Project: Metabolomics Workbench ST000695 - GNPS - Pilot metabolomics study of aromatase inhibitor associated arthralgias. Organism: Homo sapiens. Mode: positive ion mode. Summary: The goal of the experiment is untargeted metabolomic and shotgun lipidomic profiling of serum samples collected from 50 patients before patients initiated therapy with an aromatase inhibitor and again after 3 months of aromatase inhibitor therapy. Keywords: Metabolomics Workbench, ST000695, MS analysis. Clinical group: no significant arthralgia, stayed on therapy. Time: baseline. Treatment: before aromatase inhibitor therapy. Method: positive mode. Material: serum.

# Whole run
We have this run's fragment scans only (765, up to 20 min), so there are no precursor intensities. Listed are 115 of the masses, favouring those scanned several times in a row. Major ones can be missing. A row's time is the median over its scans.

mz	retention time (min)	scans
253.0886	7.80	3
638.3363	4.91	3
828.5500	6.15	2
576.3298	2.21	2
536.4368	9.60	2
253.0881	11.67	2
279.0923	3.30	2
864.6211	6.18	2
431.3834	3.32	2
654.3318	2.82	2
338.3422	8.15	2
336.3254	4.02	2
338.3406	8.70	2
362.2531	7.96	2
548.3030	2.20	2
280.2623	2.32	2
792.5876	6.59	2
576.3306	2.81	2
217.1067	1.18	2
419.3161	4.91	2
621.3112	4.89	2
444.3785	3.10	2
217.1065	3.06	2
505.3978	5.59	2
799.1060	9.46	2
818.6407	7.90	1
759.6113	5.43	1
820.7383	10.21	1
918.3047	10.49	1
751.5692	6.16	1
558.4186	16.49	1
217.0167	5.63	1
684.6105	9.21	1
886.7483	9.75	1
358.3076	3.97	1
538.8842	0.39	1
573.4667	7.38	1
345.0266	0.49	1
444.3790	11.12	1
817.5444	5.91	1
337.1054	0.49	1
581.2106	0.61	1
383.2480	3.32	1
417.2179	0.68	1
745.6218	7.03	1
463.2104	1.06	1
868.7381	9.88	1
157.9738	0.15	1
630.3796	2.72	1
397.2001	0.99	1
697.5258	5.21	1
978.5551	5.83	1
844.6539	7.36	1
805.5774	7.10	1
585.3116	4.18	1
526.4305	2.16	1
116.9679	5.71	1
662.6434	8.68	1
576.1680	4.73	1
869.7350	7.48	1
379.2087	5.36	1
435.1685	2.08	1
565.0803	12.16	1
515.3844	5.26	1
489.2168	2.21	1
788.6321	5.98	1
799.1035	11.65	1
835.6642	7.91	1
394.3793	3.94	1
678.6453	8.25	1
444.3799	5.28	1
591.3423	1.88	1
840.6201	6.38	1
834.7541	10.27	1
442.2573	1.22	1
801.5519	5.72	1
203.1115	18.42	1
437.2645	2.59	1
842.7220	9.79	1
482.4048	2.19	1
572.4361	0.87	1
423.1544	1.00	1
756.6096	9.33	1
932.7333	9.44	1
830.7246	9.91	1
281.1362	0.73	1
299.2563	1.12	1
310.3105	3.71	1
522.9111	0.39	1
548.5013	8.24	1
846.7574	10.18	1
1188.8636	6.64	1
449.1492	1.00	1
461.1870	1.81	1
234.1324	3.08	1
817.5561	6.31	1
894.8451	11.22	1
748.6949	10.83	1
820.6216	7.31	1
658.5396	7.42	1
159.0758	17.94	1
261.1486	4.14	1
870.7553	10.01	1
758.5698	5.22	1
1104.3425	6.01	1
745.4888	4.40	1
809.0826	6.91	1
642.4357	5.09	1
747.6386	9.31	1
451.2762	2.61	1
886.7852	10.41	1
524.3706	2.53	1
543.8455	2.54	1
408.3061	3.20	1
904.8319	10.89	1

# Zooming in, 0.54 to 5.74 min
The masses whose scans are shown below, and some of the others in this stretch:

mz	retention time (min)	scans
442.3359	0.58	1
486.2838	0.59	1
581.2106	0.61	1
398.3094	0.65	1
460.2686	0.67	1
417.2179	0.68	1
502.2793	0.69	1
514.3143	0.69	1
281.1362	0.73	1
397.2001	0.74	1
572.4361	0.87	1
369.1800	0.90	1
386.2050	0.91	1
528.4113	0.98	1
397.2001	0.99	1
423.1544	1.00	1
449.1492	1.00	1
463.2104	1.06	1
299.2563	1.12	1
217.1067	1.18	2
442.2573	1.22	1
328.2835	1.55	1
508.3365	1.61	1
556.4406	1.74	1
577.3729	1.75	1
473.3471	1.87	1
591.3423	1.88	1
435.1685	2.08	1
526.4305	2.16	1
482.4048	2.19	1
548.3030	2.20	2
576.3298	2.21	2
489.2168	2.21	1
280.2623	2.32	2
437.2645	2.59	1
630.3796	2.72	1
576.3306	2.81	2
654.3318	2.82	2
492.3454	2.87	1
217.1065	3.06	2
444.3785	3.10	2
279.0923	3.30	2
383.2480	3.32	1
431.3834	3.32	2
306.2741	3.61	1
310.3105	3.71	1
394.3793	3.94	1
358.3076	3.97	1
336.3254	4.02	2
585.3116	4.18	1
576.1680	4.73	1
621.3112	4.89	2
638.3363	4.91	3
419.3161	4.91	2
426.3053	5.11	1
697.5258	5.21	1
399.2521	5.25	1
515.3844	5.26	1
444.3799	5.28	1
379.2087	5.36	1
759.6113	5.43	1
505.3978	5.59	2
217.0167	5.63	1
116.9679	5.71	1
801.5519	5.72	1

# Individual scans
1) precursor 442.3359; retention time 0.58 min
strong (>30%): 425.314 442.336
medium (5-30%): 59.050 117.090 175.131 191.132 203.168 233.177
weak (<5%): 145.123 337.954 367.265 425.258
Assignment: Fragment formulas: 425.314 C21H45O8+, 145.123 C8H17O2+, 117.090 C6H13O2+, 59.050 C3H7O+. Ion C21H48NO8+, likely [M+NH4]+ of C21H44O8; structure open.
Chance of each structure for C21H44O8 [M+NH4]+:
CCCCOCCOCCOCCOCCOCCOCCOCCOCCC (in silico): 16%
CCCCOCCOCCOCCOCCOCCOCCOCCOC(C)C: 3%
none of these: 81%

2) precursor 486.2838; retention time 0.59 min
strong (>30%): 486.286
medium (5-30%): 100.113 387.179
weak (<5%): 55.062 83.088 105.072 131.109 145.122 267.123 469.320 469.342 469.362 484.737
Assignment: Ranked ion formulas (unconfirmed): C28H40NO6+ 0.28. Low-mass fragments fit 100.113 C6H14N+.

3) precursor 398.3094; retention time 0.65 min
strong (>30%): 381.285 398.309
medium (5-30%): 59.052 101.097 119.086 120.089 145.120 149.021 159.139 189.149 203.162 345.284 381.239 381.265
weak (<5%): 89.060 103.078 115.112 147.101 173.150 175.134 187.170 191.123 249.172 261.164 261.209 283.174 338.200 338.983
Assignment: Ranked ion formulas (unconfirmed): C23H44NO2S+ 0.13. Precursor loses NH3 to 381.285. Low-mass fragments fit 159.139 C9H19O2+, 119.086 C9H11+, 101.097 C6H13O+.

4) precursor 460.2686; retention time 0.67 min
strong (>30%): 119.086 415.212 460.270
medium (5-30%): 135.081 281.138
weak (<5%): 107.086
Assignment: Best ion formula, uncertain: C26H38NO6+.

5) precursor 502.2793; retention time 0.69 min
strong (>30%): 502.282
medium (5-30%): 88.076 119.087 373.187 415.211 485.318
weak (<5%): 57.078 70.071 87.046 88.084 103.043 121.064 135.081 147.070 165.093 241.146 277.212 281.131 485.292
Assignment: Low-mass fragments fit 119.087 C9H11+, 88.076 C4H10NO+.

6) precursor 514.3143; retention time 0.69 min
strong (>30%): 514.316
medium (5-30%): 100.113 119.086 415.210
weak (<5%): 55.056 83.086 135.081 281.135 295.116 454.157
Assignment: Ranked ion formulas (unconfirmed): C30H44NO6+ 0.32. Low-mass fragments fit 119.086 C9H11+, 100.113 C6H14N+, 83.086 C6H11+.

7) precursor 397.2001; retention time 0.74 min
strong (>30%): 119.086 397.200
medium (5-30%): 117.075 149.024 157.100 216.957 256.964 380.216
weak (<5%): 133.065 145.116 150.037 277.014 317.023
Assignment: Ion formula C24H29O5+; adduct and structure open. A better scan would help confirm this.
Chance of each structure for C24H30O6 [M+H-H2O]+:
Dimethyldibenzylidene sorbitol, Cc1ccc(C2OC3COC(c4ccc(C)c(C)c4)OC3C(C(O)CO)O2)cc1C: 17%
Cc1ccc(C)c(C2OC3COC(c4cc(C)ccc4C)OC3C(C(O)CO)O2)c1: 6%
none of these: 77%

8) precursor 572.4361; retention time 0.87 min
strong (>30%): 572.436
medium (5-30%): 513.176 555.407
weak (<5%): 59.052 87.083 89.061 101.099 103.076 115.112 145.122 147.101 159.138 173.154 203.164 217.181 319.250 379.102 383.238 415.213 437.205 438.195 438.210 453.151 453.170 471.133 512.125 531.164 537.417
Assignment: Best ion formula, uncertain: C28H62NO10+. This spectrum alone may not be enough to confirm it.
Chance of each structure for C28H58O10 [M+NH4]+:
CCCCCCCCCCOCCOCCOCCOCCOCCOCCOCCOCCOCCO: 26%
none of these: 74%

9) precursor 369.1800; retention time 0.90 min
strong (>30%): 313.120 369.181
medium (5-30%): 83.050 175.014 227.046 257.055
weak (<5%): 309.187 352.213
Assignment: Fragment formulas: 313.120 C17H17N2O4+, 257.055 C13H9N2O4+, 227.046 C12H7N2O3+, 83.050 C5H7O+. Best ion formula, uncertain: C21H25N2O4+.

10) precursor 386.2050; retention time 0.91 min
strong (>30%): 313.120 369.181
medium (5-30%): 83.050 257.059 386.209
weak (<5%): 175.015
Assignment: Best ion formula, uncertain: C19H33NO5P+.

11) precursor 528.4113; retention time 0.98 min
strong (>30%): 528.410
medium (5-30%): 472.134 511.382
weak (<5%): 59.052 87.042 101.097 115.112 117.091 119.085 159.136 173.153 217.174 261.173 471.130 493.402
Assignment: Ion C26H58NO9+, likely [M+NH4]+ of C26H54O9; structure open. Likely class: Organooxygen compounds. A better scan would help confirm this.
Chance of each structure for C26H54O9 [M+NH4]+:
CCCCCCCCCCOCCOCCOCCOCCOCCOCCOCCOCCO: 45%
CC(C)CCCCCCCOCCOCCOCCOCCOCCOCCOCCOCCO: 3%
CCCCCC(CCC)COCCOCCOCCOCCOCCOCCOCCOCCO: 3%
none of these: 49%

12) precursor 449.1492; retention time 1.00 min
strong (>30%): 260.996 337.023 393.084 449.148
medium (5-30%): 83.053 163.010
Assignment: Best ion formula, uncertain: C19H31O8P2+. A better scan would help confirm this.
Chance of each structure for C19H30O8P2 [M+H]+:
CC(C)(C)c1ccc(OP2(=O)OCC3(COP(=O)(O)OC3)CO2)c(C(C)(C)C)c1: 32%
none of these: 68%

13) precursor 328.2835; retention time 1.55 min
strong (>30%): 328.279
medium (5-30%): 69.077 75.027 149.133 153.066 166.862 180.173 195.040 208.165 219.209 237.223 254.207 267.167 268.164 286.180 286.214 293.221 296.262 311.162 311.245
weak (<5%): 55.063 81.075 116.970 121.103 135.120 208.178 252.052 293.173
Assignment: Not annotated.

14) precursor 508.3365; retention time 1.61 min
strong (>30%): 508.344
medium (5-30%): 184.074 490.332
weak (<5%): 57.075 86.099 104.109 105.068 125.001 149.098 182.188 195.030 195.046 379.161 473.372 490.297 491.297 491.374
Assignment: Probably LPC 17:1, C25H50NO7P, as [M+H]+.

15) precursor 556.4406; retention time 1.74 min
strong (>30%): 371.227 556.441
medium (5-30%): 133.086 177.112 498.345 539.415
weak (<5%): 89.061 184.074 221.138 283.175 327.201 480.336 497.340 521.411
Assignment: Tentatively Octaethylene glycol monododecyl ether, CCCCCCCCCCCCOCCOCCOCCOCCOCCOCCOCCOCCO or a related isomer (C28H58O9, [M+NH4]+).

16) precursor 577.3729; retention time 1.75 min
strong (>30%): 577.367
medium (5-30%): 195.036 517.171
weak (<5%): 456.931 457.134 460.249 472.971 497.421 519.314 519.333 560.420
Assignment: Comes out with scan 15, and the two masses fit one molecule, C28H58O9, as [M+NH4]+ there and [M+K]+ here. The ion is then C28H58KO9+.

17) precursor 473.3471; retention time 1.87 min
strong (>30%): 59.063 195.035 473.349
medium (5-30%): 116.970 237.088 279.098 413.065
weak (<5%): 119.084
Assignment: Ion formula C24H50NaO7+; adduct and structure open. This ion alone may not settle the call.

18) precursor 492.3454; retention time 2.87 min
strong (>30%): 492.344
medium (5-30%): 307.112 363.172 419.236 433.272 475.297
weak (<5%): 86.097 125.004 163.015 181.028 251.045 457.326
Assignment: Precursor loses C3H9N to 433.272. Low-mass fragments fit 86.097 C5H12N+.

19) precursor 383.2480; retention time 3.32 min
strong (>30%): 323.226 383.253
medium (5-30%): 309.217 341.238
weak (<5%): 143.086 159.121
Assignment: Precursor loses C2H2O to 341.238, C2H4O2 to 323.226.

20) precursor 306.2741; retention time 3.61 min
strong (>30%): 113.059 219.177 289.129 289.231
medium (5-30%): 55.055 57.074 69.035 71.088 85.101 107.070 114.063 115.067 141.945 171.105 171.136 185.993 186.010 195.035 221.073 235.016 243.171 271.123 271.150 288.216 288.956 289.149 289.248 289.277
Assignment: Low-mass fragments fit 107.070 C4H11O3+, 85.101 C6H13+, 55.055 C4H7+.

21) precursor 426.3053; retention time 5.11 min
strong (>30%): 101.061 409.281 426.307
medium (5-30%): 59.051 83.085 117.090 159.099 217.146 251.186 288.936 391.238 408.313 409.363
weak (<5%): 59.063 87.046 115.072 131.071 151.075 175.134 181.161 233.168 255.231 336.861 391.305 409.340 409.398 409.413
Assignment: Ranked ion formulas (unconfirmed): C20H44NO8+ 0.61. Top candidate: [M+NH4]+ of C20H40O8. Under C20H44NO8+: peaks explained: 409.281 C20H41O8+, 251.186 C12H27O5+, 151.075 C9H11O2+, 117.090 C6H13O2+, 101.061 C5H9O2+, 83.085 C6H11+. Precursor loses NH3 to 409.281.

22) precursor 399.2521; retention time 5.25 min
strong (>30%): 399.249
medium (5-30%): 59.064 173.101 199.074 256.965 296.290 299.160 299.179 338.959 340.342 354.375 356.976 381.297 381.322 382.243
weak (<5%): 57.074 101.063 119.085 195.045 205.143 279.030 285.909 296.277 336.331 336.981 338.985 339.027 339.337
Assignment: Best ion formula, uncertain: C18H40O7P+.

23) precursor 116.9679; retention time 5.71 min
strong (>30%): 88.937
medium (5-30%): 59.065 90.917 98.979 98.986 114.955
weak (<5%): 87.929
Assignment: Likely inorganic or metal-containing ion.

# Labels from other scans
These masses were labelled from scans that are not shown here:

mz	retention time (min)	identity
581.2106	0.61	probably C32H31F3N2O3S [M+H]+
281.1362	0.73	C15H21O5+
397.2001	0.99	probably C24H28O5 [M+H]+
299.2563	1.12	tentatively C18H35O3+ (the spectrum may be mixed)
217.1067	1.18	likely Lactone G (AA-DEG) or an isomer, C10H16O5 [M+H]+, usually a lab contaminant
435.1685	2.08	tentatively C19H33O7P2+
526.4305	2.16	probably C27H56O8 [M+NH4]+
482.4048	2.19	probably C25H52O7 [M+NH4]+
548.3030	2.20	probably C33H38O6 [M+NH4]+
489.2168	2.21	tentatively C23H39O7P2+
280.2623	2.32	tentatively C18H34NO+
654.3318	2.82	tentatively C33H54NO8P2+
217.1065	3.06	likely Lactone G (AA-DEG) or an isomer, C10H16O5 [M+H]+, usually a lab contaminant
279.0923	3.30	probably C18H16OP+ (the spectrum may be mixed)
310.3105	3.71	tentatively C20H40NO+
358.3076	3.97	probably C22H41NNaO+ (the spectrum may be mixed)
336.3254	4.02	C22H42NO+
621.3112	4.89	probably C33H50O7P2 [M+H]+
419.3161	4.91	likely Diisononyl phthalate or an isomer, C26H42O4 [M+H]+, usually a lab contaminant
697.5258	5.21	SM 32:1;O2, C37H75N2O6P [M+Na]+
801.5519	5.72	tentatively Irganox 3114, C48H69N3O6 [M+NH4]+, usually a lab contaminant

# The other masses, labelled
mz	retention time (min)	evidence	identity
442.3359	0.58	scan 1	probably C21H44O8 [M+NH4]+
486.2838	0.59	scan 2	unknown
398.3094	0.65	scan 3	unknown
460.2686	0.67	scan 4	tentatively C26H38NO6+
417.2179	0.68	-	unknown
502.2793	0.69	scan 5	unknown
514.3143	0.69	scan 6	unknown
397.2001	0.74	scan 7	probably C24H29O5+
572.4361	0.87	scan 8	tentatively C28H62NO10+
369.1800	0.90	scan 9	tentatively C21H25N2O4+
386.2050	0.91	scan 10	tentatively C19H33NO5P+
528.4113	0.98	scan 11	probably C26H54O9 [M+NH4]+
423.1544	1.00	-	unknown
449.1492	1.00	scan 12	tentatively C19H31O8P2+
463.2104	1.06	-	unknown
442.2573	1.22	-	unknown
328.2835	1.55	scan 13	unknown
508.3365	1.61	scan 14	likely LPC 17:1, C25H50NO7P [M+H]+
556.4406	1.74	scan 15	tentatively Octaethylene glycol monododecyl ether or an isomer, C28H58O9 [M+NH4]+, usually a lab contaminant
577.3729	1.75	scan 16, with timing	probably [M+K]+ of the molecule that gives 556.4406 (tentatively Octaethylene glycol monododecyl ether or an isomer), usually a lab contaminant
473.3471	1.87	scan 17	probably C24H50NaO7+
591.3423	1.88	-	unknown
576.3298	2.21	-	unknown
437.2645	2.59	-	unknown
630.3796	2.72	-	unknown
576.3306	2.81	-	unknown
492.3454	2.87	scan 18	unknown
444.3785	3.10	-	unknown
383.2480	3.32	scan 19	unknown
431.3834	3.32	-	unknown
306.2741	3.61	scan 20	unknown
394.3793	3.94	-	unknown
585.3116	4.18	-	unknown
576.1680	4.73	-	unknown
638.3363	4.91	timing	probably [M+NH4]+ of the molecule that gives 621.3112 (C33H50O7P2)
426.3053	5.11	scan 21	unknown
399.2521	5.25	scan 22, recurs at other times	tentatively C18H40O7P+ (perhaps background, or a peak's tail)
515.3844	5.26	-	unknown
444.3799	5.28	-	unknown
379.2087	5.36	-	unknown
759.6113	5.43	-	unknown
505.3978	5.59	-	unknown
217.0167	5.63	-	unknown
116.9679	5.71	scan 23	probably an inorganic or metal-containing ion

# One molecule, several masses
- At 1.74 min, 2 masses probably come from one molecule, tentatively Octaethylene glycol monododecyl ether or an isomer (C28H58O9), usually a lab contaminant: 556.4406 [M+NH4]+ and 577.3729 [M+K]+.
- At 4.89 min, 2 masses probably come from one molecule, C33H50O7P2: 621.3112 [M+H]+ and 638.3363 [M+NH4]+.